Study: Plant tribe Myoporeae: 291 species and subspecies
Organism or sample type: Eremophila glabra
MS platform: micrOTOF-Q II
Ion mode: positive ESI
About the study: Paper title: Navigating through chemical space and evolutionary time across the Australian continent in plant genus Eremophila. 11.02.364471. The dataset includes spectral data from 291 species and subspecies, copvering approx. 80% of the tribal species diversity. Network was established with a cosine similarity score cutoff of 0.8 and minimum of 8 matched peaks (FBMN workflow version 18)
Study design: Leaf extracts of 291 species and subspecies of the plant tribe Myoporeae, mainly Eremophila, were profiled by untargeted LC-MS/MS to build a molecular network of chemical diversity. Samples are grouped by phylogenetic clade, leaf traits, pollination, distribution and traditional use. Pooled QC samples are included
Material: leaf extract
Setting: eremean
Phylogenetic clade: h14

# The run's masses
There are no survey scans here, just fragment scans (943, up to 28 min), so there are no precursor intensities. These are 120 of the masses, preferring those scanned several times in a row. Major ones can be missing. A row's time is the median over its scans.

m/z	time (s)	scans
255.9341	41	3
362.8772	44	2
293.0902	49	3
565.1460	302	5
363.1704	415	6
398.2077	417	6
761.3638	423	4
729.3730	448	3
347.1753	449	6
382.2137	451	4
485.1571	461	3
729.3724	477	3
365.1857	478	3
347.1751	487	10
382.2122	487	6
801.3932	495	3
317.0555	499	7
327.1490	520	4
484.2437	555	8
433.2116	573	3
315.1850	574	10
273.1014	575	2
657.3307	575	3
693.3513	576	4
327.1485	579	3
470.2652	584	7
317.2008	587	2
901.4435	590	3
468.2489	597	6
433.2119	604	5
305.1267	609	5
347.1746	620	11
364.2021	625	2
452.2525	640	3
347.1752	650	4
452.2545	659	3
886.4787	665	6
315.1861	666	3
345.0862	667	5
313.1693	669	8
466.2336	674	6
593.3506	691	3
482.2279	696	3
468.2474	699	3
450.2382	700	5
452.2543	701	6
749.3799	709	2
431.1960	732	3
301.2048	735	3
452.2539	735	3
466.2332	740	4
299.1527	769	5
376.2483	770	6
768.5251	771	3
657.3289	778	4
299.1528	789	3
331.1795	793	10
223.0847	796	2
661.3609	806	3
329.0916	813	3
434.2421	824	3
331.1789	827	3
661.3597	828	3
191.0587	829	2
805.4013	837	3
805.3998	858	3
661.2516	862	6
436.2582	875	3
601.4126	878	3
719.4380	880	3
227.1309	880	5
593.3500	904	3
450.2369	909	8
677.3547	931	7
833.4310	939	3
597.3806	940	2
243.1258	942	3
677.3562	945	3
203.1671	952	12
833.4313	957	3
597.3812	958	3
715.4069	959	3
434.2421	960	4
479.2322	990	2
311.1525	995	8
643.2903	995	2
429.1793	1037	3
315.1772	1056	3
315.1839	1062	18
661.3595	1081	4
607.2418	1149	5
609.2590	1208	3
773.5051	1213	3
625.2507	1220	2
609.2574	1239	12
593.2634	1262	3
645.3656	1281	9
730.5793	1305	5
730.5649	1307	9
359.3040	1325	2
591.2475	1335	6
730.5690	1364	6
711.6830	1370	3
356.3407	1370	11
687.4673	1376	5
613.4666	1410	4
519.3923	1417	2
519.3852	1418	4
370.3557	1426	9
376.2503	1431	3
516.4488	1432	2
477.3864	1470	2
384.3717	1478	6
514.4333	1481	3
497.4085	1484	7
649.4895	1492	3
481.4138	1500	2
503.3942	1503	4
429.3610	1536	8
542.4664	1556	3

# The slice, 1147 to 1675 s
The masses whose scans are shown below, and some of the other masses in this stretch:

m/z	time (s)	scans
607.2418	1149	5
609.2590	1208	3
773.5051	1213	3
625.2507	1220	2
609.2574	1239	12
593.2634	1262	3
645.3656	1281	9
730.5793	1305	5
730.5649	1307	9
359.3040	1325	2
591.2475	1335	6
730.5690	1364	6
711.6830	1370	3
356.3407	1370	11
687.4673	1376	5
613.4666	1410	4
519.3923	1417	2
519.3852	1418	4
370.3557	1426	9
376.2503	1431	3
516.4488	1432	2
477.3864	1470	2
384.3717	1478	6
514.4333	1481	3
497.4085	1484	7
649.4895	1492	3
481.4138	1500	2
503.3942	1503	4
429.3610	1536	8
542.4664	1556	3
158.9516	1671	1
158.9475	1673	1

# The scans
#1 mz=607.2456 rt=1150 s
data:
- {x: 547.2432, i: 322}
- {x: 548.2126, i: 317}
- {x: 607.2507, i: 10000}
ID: Best ion formula, uncertain: C32H40NaO10+. A better scan would help confirm this.

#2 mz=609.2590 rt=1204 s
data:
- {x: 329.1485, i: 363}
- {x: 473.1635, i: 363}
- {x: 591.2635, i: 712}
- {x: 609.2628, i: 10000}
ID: Best ion formula, uncertain: C32H42NaO10+. A better scan would help confirm this.

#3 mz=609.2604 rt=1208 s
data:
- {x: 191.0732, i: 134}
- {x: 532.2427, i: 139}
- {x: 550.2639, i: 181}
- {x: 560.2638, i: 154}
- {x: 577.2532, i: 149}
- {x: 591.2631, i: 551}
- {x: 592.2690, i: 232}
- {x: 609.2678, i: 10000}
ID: Best ion formula, uncertain: C32H42NaO10+. A better scan would help confirm this.

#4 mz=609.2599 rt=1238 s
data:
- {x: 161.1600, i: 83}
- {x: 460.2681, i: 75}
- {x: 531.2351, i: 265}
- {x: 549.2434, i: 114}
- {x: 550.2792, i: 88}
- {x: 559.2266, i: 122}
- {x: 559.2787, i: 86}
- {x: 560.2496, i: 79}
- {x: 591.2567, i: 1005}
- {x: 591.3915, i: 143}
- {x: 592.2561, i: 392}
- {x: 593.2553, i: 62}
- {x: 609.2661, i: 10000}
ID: Best ion formula, uncertain: C32H42NaO10+. A better scan would help confirm this.
Assigned peaks: 609.2661 precursor; 591.2567 C32H40NaO9+ (loss of H2O); 549.2434 C30H38NaO8+ (loss of C2H4O2)

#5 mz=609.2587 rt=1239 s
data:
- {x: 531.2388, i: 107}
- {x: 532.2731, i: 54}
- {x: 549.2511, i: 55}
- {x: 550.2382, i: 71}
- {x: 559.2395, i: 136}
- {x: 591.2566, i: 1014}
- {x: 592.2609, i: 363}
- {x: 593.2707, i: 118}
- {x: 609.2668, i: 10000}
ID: Best ion formula, uncertain: C32H42NaO10+. A better scan would help confirm this.
Assigned peaks: 609.2668 precursor; 591.2566 C32H40NaO9+ (loss of H2O)

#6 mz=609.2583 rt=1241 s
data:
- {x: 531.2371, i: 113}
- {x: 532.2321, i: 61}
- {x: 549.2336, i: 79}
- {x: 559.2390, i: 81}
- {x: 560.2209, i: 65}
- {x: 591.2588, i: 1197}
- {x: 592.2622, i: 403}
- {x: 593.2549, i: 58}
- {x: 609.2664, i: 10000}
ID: Best ion formula, uncertain: C32H42NaO10+. A better scan would help confirm this.
Assigned peaks: 609.2664 precursor; 591.2588 C32H40NaO9+ (loss of H2O)

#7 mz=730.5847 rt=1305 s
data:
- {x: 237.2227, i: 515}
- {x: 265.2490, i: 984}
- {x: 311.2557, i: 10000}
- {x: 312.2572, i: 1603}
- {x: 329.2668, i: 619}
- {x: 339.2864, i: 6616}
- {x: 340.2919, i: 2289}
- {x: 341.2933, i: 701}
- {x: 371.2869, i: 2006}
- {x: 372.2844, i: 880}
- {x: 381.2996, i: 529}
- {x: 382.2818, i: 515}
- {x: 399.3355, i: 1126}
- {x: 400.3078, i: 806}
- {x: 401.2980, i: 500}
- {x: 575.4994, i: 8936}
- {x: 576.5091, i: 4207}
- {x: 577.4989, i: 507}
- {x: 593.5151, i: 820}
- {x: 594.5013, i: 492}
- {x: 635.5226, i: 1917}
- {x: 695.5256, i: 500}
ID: Best ion formula, uncertain: C41H80NO9+.
Assigned peaks: 635.5226 C39H71O6+; 593.5151 C37H69O5+; 577.4989 C33H69O7+; 400.3078 C22H42NO5+; 382.2818 C18H40NO7+; 381.2996 C23H41O4+; 339.2864 C21H39O3+; 329.2668 C19H37O4+; 311.2557 C19H35O3+; 237.2227 C16H29O+

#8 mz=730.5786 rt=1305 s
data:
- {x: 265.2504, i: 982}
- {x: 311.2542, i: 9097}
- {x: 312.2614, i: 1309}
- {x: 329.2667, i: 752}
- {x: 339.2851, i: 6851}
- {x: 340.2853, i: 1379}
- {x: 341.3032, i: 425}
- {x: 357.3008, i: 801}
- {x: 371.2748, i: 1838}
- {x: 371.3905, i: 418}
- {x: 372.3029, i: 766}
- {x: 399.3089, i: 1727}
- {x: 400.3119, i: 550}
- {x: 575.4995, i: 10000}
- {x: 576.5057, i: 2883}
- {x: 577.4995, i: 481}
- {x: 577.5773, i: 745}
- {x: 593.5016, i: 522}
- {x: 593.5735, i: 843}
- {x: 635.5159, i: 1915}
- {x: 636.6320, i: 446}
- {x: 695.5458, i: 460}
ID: Best ion formula, uncertain: C41H80NO9+.
Assigned peaks: 695.5458 C41H75O8+ (loss of H2O + NH3); 635.5159 C35H71O9+ (loss of C6H9N); 593.5016 C33H69O8+; 577.4995 C33H69O7+; 371.3905 C24H51O2+; 357.3008 C21H41O4+; 341.3032 C21H41O3+; 340.2853 C20H38NO3+; 339.2851 C21H39O3+; 329.2667 C19H37O4+; 311.2542 C19H35O3+; 265.2504 C18H33O+

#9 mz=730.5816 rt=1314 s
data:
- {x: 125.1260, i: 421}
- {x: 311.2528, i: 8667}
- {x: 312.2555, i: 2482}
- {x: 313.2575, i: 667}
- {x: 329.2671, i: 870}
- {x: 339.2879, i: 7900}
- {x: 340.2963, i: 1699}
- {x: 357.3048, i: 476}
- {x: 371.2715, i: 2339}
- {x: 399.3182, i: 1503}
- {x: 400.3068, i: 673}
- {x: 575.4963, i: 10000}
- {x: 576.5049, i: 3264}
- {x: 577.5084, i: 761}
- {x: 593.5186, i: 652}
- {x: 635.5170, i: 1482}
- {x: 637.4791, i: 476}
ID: Best ion formula, uncertain: C41H80NO9+.

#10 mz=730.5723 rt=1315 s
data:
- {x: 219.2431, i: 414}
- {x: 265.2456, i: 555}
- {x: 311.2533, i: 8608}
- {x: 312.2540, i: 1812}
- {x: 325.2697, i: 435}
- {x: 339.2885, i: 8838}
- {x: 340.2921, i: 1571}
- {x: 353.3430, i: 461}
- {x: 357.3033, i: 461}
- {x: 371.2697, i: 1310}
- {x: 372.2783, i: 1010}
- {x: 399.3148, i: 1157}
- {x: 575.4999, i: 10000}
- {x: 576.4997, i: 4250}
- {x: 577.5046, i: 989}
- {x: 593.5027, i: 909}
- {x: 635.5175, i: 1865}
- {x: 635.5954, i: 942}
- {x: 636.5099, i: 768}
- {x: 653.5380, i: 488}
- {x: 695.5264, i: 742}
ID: Best ion formula, uncertain: C41H80NO9+.

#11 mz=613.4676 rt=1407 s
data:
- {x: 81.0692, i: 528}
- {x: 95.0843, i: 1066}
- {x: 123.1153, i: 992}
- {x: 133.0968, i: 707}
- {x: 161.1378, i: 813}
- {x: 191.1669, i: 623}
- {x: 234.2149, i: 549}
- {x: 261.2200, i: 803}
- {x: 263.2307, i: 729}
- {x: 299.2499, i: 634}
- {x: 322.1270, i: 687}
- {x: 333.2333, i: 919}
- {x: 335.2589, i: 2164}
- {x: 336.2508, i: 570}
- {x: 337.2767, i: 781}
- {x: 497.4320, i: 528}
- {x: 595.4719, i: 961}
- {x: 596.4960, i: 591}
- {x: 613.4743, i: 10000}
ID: Best ion formula, uncertain: C35H65O8+. A better scan would help confirm this.
Assigned peaks: 497.4320 C34H57O2+; 337.2767 C21H37O3+; 335.2589 C21H35O3+; 261.2200 C18H29O+; 123.1153 C9H15+; 95.0843 C7H11+; 81.0692 C6H9+
Chance of each structure for C35H64O8 [M+H]+: 24% Annomuricin B, CCCCCCCCCCCCC(O)C1CCC(C(O)CCCC(O)C(O)CCCCCC(O)CC2=CC(C)OC2=O)O1; 12% CCCCCCCCCCCCC(O)C1CCC(C(O)CCCCC(O)CCCCCC(O)CC2=CC(C)(O)OC2=O)O1; 3% CCCCCCCCC(O)C(O)CCC(O)C1CCC(C(O)CCCCCCCCCCC(O)CC2=CC(C)OC2=O)O1; 61% none of these

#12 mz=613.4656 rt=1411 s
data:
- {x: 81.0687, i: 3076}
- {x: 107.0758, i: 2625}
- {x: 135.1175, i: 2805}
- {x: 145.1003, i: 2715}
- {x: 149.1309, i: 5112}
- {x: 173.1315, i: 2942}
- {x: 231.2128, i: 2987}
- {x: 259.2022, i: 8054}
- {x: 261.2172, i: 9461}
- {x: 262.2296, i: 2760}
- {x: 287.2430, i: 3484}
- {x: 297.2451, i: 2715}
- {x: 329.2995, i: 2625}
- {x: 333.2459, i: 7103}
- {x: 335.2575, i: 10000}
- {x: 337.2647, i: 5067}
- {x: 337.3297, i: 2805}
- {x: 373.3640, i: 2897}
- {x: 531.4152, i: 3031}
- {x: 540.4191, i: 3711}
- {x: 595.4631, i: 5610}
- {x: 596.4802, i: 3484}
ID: Best ion formula, uncertain: C35H65O8+. A better scan would help confirm this.
Assigned peaks: 595.4631 C35H63O7+ (loss of H2O); 373.3640 C23H49O3+; 335.2575 C21H35O3+; 333.2459 C21H33O3+; 297.2451 C18H33O3+; 231.2128 C17H27+; 173.1315 C13H17+; 149.1309 C11H17+; 145.1003 C11H13+; 135.1175 C10H15+; 81.0687 C6H9+
Chance of each structure for C35H64O8 [M+H]+: 28% Annomuricin B, CCCCCCCCCCCCC(O)C1CCC(C(O)CCCC(O)C(O)CCCCCC(O)CC2=CC(C)OC2=O)O1; 72% none of these

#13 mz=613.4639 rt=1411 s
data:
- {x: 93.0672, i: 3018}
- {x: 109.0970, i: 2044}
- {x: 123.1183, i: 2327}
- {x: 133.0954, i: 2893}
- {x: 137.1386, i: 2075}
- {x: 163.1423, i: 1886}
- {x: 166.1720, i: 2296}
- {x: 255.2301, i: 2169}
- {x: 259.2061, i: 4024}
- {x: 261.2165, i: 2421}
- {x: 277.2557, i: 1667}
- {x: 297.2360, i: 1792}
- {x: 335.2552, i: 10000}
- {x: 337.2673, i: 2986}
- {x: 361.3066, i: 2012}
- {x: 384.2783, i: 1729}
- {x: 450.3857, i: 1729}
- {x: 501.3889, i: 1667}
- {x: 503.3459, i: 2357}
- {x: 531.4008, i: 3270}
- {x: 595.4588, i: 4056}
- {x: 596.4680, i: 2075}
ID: Best ion formula, uncertain: C35H65O8+. A better scan would help confirm this.
Assigned peaks: 595.4588 C35H63O7+ (loss of H2O); 531.4008 C33H55O5+; 501.3889 C32H53O4+; 361.3066 C24H41O2+; 335.2552 C21H35O3+; 259.2061 C18H27O+; 255.2301 C16H31O2+; 123.1183 C9H15+
Chance of each structure for C35H64O8 [M+H]+: 28% Annomuricin B, CCCCCCCCCCCCC(O)C1CCC(C(O)CCCC(O)C(O)CCCCCC(O)CC2=CC(C)OC2=O)O1; 72% none of these

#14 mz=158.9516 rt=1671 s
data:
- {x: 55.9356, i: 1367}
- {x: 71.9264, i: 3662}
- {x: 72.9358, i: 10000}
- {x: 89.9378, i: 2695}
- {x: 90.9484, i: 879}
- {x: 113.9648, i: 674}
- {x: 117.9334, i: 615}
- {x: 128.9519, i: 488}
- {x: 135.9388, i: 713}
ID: Reads as inorganic or metal-containing ion.

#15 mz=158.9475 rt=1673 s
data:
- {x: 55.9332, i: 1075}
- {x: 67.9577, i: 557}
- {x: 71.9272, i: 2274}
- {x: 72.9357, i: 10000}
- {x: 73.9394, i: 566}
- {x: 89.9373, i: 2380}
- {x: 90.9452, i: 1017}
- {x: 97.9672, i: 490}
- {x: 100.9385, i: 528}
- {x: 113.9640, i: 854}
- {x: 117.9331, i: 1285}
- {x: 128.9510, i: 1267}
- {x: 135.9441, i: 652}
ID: Reads as inorganic or metal-containing ion.

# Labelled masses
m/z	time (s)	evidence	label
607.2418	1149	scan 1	tentatively C32H40NaO10+
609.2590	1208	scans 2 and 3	tentatively C32H42NaO10+
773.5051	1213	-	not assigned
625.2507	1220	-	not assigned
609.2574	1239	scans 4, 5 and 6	tentatively C32H42NaO10+
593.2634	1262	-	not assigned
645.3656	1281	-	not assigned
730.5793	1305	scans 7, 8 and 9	tentatively C41H80NO9+
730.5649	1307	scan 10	tentatively C41H80NO9+
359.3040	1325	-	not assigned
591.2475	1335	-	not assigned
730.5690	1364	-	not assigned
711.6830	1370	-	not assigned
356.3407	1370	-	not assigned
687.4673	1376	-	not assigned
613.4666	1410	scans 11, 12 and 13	tentatively C35H65O8+
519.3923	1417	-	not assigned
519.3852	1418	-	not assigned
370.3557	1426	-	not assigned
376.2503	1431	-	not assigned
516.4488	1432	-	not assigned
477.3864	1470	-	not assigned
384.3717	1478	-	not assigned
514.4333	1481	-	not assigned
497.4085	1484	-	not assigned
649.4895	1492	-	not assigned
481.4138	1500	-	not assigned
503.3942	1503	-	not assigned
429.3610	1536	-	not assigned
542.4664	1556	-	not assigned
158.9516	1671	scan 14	probably an inorganic or metal-containing ion
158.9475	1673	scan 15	probably an inorganic or metal-containing ion